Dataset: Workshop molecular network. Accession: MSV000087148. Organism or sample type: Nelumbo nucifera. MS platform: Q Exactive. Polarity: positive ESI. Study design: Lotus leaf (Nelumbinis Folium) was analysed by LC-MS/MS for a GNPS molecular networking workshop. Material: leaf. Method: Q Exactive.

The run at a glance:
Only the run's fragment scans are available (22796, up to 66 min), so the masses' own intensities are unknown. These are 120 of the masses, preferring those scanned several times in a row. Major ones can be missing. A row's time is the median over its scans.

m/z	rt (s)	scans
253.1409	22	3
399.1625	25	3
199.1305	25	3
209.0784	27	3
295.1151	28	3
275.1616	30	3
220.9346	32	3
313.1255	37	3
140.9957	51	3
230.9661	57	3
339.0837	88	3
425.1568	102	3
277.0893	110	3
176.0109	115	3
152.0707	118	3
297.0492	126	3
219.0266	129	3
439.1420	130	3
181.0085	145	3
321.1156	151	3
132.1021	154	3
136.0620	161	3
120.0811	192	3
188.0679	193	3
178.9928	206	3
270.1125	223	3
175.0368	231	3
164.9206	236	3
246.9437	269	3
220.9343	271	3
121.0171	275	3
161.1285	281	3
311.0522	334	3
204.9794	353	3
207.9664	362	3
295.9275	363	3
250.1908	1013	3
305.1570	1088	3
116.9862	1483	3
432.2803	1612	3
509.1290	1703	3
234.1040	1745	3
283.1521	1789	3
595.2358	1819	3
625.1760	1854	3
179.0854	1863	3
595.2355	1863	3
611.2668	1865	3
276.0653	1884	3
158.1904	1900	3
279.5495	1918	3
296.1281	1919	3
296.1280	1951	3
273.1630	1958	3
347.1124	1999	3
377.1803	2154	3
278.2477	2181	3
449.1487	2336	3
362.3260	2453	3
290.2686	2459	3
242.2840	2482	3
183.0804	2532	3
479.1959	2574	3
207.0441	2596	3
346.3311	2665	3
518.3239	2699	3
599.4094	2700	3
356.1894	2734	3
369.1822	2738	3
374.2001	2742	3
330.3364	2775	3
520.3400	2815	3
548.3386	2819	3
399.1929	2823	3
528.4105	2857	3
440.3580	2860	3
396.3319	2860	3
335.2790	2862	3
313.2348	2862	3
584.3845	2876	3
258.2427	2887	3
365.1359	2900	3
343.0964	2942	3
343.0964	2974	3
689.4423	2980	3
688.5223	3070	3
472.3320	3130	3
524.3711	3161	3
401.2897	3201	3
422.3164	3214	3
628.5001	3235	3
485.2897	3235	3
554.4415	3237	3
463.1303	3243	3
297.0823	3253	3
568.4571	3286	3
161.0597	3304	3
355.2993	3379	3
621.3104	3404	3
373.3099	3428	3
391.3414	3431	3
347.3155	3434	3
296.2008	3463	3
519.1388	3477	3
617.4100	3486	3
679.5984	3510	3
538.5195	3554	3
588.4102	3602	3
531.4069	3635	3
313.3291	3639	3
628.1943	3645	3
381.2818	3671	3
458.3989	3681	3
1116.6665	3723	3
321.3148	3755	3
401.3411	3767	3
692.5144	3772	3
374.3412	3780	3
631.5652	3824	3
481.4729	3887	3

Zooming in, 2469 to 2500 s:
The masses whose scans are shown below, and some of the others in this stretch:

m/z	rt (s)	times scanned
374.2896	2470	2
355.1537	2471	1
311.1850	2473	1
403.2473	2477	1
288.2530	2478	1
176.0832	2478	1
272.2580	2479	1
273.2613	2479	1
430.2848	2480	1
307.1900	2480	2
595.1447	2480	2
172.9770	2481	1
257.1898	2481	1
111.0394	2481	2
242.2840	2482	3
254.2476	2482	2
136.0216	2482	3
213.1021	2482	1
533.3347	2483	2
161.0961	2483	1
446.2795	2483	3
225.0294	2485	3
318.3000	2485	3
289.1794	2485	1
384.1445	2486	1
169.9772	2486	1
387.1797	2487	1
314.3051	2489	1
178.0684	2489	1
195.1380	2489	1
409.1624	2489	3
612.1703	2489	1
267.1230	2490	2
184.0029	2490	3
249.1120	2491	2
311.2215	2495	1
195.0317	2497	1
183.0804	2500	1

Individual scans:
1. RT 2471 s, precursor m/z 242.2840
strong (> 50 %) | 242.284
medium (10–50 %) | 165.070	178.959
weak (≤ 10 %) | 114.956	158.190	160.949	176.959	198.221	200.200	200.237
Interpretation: Tentative composition C16H36N+.

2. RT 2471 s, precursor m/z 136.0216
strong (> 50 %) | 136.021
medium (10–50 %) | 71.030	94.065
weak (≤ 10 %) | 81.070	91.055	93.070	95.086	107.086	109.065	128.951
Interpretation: Tentative composition C7H6NS+. The call may need more than this one scan.

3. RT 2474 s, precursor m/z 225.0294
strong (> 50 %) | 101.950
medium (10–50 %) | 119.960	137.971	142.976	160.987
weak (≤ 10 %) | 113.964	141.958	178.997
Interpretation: Likely inorganic or metal-containing ion.

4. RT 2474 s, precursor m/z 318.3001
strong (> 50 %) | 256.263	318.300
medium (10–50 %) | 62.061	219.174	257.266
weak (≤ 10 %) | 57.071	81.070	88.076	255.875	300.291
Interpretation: Ion C18H40NO3+, likely [M+H]+ of C18H39NO3; structure open.
Peak formulas, by exact mass:
318.300 C18H40NO3+ precursor
300.291 C18H38NO2+ (H2O lost)
256.263 C16H34NO+ (C2H6O2 lost)
88.076 C4H10NO+
81.070 C6H9+
62.061 C2H8NO+
57.071 C4H9+

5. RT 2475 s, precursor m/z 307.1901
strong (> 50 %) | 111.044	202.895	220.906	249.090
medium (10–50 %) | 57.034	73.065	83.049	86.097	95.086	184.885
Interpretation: Low-mass fragments fit 111.044 C6H7O2+, 95.086 C7H11+, 86.097 C5H12N+, 83.049 C5H7O+, 73.065 C4H9O+.

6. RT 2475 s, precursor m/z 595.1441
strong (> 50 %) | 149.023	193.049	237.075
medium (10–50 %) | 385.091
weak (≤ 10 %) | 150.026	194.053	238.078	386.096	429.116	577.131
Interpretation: Tentatively O=C(O)c1ccc(C(=O)OCCOC(=O)c2ccc(C(=O)OCCOC(=O)c3ccc(C(=O)OCCO)cc3)cc2)cc1 or a related isomer (C30H26O13, [M+H]+).
Peak formulas, by exact mass:
385.091 C20H17O8+
237.075 C12H13O5+
193.049 C10H9O4+
149.023 C8H5O3+
Candidates for C30H26O13 [M+H]+, with the chance of each:
0.47 O=C(O)c1ccc(C(=O)OCCOC(=O)c2ccc(C(=O)OCCOC(=O)c3ccc(C(=O)OCCO)cc3)cc2)cc1
0.53 something else

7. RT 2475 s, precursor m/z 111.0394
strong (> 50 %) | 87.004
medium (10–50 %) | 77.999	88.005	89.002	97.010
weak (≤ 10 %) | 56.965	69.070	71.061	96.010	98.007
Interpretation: No confident match or formula.

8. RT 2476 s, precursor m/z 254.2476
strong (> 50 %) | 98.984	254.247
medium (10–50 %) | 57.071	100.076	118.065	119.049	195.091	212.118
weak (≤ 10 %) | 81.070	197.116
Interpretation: Low-mass fragments fit 100.076 C5H10NO+, 81.070 C6H9+.

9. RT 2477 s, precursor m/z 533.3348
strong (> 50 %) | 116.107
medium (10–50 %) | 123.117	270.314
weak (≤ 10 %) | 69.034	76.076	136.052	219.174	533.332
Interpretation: Low-mass fragments fit 123.117 C9H15+, 116.107 C6H14NO+, 76.076 C3H10NO+, 69.034 C4H5O+. Ranked ion formulas (unconfirmed): C26H50N2O7P+ 0.44.

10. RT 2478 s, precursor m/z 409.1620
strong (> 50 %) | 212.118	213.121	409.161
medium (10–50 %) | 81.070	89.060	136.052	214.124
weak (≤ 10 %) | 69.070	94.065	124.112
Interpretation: Low-mass fragments fit 124.112 C8H14N+, 94.065 C6H8N+, 89.060 C4H9O2+, 81.070 C6H9+, 69.070 C5H9+.

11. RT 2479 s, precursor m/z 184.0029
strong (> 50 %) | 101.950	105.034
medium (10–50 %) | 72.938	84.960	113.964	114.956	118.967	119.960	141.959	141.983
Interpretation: Likely inorganic or metal-containing ion.

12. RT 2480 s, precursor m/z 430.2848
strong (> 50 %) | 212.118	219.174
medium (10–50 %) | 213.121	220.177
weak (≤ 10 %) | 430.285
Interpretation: Tentative composition C28H36N3O+.
Peak formulas, by exact mass:
430.285 C28H36N3O+ precursor
219.174 C15H23O+
212.118 C13H14N3+
Candidates for C28H35N3O [M+H]+, with the chance of each:
0.13 CC(C)(C)c1cc(CNC(=Nc2ccccc2)Nc2ccccc2)cc(C(C)(C)C)c1O (in silico)
0.87 something else

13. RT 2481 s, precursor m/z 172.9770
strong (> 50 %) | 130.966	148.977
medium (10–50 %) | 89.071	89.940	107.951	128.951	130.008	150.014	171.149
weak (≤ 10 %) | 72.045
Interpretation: Likely inorganic or metal-containing ion.

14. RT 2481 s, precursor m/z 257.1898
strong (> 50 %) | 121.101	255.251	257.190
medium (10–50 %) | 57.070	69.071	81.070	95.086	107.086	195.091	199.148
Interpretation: Tentative composition C18H25O+.
Peak formulas, by exact mass:
257.190 C18H25O+ precursor
199.148 C15H19+ (C3H6O lost)
121.101 C9H13+ (C9H12O lost)
107.086 C8H11+ (C10H14O lost)
95.086 C7H11+ (C11H14O lost)
81.070 C6H9+ (C12H16O lost)
69.071 C5H9+ (C13H16O lost)
57.070 C4H9+
Candidates, with the chance of each:
0.14 CC(=O)C=CC=C(C)C=CC1C(C)=CC(O)CC1(C)C as [M+H-H2O]+
0.08 CC12C=CC=C1C1COC34CC3CCC4(C)C1CC2 as [M+H]+
0.78 something else

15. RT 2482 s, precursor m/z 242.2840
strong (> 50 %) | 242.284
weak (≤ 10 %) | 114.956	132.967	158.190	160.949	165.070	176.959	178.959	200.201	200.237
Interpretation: Tentative composition C16H36N+.

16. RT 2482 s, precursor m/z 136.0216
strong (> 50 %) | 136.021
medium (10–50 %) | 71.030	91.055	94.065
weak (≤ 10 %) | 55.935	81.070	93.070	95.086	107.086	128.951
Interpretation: Tentative composition C7H6NS+. The call may need more than this one scan.

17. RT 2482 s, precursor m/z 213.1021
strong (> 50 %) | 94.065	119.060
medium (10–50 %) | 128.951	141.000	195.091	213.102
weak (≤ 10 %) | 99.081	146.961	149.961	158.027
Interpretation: [M+H]+ of C13H12N2O, probably 1,3-Diphenylurea, O=C(Nc1ccccc1)Nc1ccccc1.
Peak formulas, by exact mass:
213.102 C13H13N2O+ precursor
195.091 C13H11N2+ (H2O lost)
119.060 C7H7N2+ (C6H6O lost)
94.065 C6H8N+ (C7H5NO lost)
Candidates for C13H12N2O [M+H]+, with the chance of each:
0.73 1,3-Diphenylurea, O=C(Nc1ccccc1)Nc1ccccc1
0.27 something else

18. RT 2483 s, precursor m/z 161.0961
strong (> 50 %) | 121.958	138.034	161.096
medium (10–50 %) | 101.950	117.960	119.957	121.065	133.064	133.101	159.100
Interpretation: Tentative composition C11H13O+. Possibly formed in the source. Much of the strong signal is not assigned to this ion.

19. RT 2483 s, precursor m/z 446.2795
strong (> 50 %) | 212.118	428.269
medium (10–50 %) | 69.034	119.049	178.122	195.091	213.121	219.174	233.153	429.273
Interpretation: Precursor loses H2O to 428.269. Low-mass fragments fit 119.049 C8H7O+, 69.034 C4H5O+.

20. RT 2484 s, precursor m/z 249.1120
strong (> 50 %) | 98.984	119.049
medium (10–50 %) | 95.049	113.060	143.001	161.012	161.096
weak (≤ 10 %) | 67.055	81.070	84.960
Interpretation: Ion C14H17O4+, likely [M+H]+ of C14H16O4; structure open.
Peak formulas, by exact mass:
161.096 C11H13O+ (C3H4O3 lost)
119.049 C8H7O+ (C6H10O3 lost)
113.060 C6H9O2+ (C8H8O2 lost)
95.049 C6H7O+ (C8H10O3 lost)
81.070 C6H9+ (C8H8O4 lost)
67.055 C5H7+ (C9H10O4 lost)

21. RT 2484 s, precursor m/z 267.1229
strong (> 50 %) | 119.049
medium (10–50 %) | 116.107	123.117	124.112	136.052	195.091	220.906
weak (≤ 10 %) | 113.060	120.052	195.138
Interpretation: Tentative composition C14H19O5+.
Peak formulas, by exact mass:
195.138 C12H19O2+ (C2O3 lost)
136.052 C8H8O2+•
123.117 C9H15+ (C5H4O5 lost)
119.049 C8H7O+ (C6H12O4 lost)
113.060 C6H9O2+ (C8H10O3 lost)

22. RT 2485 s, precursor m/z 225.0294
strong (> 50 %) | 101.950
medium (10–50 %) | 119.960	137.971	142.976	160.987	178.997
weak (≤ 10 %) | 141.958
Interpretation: Likely inorganic or metal-containing ion.

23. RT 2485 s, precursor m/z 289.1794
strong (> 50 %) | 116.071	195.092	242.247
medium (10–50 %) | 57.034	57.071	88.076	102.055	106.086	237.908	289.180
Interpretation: Composition C18H25O3+; not identified further. Another ion of the same compound would help confirm this.

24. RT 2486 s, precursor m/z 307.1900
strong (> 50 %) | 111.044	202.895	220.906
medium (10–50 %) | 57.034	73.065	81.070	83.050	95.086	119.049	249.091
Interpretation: Low-mass fragments fit 111.044 C6H7O2+, 95.086 C7H11+, 83.050 C5H7O+, 81.070 C6H9+, 73.065 C4H9O+.

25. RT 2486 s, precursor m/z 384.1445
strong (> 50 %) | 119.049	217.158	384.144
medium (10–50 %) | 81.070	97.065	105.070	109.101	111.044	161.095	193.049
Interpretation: Low-mass fragments fit 111.044 C6H7O2+, 109.101 C8H13+, 105.070 C8H9+, 97.065 C6H9O+, 81.070 C6H9+.

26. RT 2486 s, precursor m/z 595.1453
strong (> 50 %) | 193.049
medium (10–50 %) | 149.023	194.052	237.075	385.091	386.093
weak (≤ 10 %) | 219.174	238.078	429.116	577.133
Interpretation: Tentatively O=C(O)c1ccc(C(=O)OCCOC(=O)c2ccc(C(=O)OCCOC(=O)c3ccc(C(=O)OCCO)cc3)cc2)cc1 or a related isomer (C30H26O13, [M+H]+).
Peak formulas, by exact mass:
237.075 C12H13O5+
193.049 C10H9O4+
149.023 C8H5O3+
Candidates for C30H26O13 [M+H]+, with the chance of each:
0.47 O=C(O)c1ccc(C(=O)OCCOC(=O)c2ccc(C(=O)OCCOC(=O)c3ccc(C(=O)OCCO)cc3)cc2)cc1
0.53 something else

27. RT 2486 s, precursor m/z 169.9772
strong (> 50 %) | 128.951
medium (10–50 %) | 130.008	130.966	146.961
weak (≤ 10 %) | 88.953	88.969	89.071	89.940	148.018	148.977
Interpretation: Likely inorganic or metal-containing ion.

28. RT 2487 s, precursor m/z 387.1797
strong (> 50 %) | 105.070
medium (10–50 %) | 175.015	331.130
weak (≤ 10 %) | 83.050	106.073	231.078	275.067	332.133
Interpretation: Ion C22H27O6+, likely [M+H]+ of C22H26O6; structure open.
Peak formulas, by exact mass:
105.070 C8H9+
83.050 C5H7O+
Candidates for C22H26O6 [M+H]+, with the chance of each:
0.50 Cc1ccc(C2OC3COC(c4ccc(C)cc4)OC3C(C(O)CO)O2)cc1
0.04 Cc1ccc(C2OCC(C(O)C(O)C3COC(c4ccc(C)cc4)O3)O2)cc1
0.46 something else

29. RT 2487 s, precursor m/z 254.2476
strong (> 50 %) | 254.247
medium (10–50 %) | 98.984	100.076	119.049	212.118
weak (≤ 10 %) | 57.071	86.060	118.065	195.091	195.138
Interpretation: Low-mass fragments fit 100.076 C5H10NO+, 86.060 C4H8NO+.

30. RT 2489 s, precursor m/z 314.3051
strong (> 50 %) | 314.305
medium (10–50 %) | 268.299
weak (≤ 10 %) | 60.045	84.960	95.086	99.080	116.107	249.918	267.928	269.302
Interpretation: Composition C19H40NO2+; not identified further.

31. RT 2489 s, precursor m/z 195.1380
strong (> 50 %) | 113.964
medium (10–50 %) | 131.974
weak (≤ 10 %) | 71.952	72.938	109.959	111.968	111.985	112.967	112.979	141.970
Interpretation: Ion C12H19O2+, likely [M+H]+ of C12H18O2; structure open. Much of the strong signal is not assigned to this ion.

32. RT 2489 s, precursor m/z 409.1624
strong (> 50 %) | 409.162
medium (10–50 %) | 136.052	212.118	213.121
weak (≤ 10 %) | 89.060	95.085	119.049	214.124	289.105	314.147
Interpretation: Ion C22H26NaO6+, likely [M+Na]+ of C22H26O6; structure open. Another ion of the same compound would help confirm this.
Peak formulas, by exact mass:
409.162 C22H26NaO6+ precursor
289.105 C14H18NaO5+ (C8H8O lost)
212.118 C13H17NaO+•
136.052 C8H8O2+•
119.049 C8H7O+
95.085 C7H11+

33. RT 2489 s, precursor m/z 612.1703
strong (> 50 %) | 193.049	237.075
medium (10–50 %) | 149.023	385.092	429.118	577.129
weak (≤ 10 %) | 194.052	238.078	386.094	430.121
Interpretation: Tentatively O=C(O)c1ccc(C(=O)OCCOC(=O)c2ccc(C(=O)OCCOC(=O)c3ccc(C(=O)OCCO)cc3)cc2)cc1 or a related isomer (C30H26O13, [M+NH4]+).
Peak formulas, by exact mass:
429.118 C22H21O9+ (C8H9NO4 lost)
385.092 C20H17O8+
237.075 C12H13O5+
193.049 C10H9O4+
149.023 C8H5O3+
Candidates for C30H26O13 [M+NH4]+, with the chance of each:
0.26 O=C(O)c1ccc(C(=O)OCCOC(=O)c2ccc(C(=O)OCCOC(=O)c3ccc(C(=O)OCCO)cc3)cc2)cc1
0.74 something else

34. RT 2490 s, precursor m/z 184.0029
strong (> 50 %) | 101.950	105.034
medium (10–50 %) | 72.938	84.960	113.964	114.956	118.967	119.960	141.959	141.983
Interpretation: Likely inorganic or metal-containing ion.

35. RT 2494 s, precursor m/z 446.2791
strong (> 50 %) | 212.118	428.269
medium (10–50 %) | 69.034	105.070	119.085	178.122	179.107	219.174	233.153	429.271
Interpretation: Precursor loses H2O to 428.269. Low-mass fragments fit 119.085 C9H11+, 105.070 C8H9+, 69.034 C4H5O+.

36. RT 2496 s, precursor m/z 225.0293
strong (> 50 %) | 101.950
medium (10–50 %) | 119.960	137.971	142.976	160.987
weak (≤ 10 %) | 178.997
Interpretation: Likely inorganic or metal-containing ion.

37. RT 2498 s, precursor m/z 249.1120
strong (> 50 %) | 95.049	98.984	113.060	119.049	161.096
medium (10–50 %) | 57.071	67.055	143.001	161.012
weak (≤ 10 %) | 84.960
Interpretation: Ion C14H17O4+, likely [M+H]+ of C14H16O4; structure open.
Peak formulas, by exact mass:
161.096 C11H13O+ (C3H4O3 lost)
119.049 C8H7O+ (C6H10O3 lost)
113.060 C6H9O2+ (C8H8O2 lost)
95.049 C6H7O+ (C8H10O3 lost)
67.055 C5H7+ (C9H10O4 lost)
57.071 C4H9+ (C10H8O4 lost)

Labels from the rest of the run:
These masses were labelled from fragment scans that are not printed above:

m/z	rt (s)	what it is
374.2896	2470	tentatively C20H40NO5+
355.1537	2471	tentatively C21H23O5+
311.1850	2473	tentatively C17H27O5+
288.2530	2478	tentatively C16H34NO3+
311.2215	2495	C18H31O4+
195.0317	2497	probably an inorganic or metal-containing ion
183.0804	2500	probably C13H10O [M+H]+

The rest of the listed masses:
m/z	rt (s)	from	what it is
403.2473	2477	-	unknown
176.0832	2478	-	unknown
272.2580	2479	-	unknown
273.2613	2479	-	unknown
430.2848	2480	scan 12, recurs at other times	tentatively C28H36N3O+ (perhaps background, or a peak's tail)
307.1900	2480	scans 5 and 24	unknown
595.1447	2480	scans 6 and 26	tentatively O=C(O)c1ccc(C(=O)OCCOC(=O)c2ccc(C(=O)OCCOC(=O)c3ccc(C(=O)OCCO)cc3)cc2)cc1 or an isomer, C30H26O13 [M+H]+, usually a lab contaminant
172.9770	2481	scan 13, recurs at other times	probably an inorganic or metal-containing ion (perhaps background, or a peak's tail)
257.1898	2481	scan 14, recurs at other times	tentatively C18H25O+ (perhaps background, or a peak's tail)
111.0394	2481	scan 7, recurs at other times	unknown (perhaps background, or a peak's tail)
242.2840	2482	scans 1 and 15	tentatively C16H36N+
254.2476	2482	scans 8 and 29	unknown
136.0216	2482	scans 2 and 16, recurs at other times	tentatively C7H6NS+ (perhaps background, or a peak's tail)
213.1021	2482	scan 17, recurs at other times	likely 1,3-Diphenylurea, C13H12N2O [M+H]+, usually a lab contaminant (perhaps background, or a peak's tail)
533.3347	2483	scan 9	unknown
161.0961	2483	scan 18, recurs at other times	tentatively C11H13O+ (the spectrum may be mixed) (perhaps background, or a peak's tail)
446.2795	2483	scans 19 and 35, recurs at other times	unknown (perhaps background, or a peak's tail)
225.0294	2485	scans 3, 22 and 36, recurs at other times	probably an inorganic or metal-containing ion (perhaps background, or a peak's tail)
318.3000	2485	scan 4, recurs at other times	probably C18H39NO3 [M+H]+ (perhaps background, or a peak's tail)
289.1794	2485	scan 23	probably C18H25O3+
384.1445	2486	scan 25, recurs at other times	unknown (perhaps background, or a peak's tail)
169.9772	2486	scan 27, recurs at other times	probably an inorganic or metal-containing ion (perhaps background, or a peak's tail)
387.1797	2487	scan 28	probably C22H26O6 [M+H]+
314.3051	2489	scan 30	probably C19H40NO2+
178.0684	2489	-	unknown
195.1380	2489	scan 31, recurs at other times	probably C12H18O2 [M+H]+ (the spectrum may be mixed) (perhaps background, or a peak's tail)
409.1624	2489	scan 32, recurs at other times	probably C22H26O6 [M+Na]+ (perhaps background, or a peak's tail)
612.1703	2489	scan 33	tentatively O=C(O)c1ccc(C(=O)OCCOC(=O)c2ccc(C(=O)OCCOC(=O)c3ccc(C(=O)OCCO)cc3)cc2)cc1 or an isomer, C30H26O13 [M+NH4]+, usually a lab contaminant
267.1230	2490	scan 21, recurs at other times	tentatively C14H19O5+ (perhaps background, or a peak's tail)
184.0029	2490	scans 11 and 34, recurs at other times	probably an inorganic or metal-containing ion (perhaps background, or a peak's tail)
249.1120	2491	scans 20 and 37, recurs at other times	probably C14H16O4 [M+H]+ (perhaps background, or a peak's tail)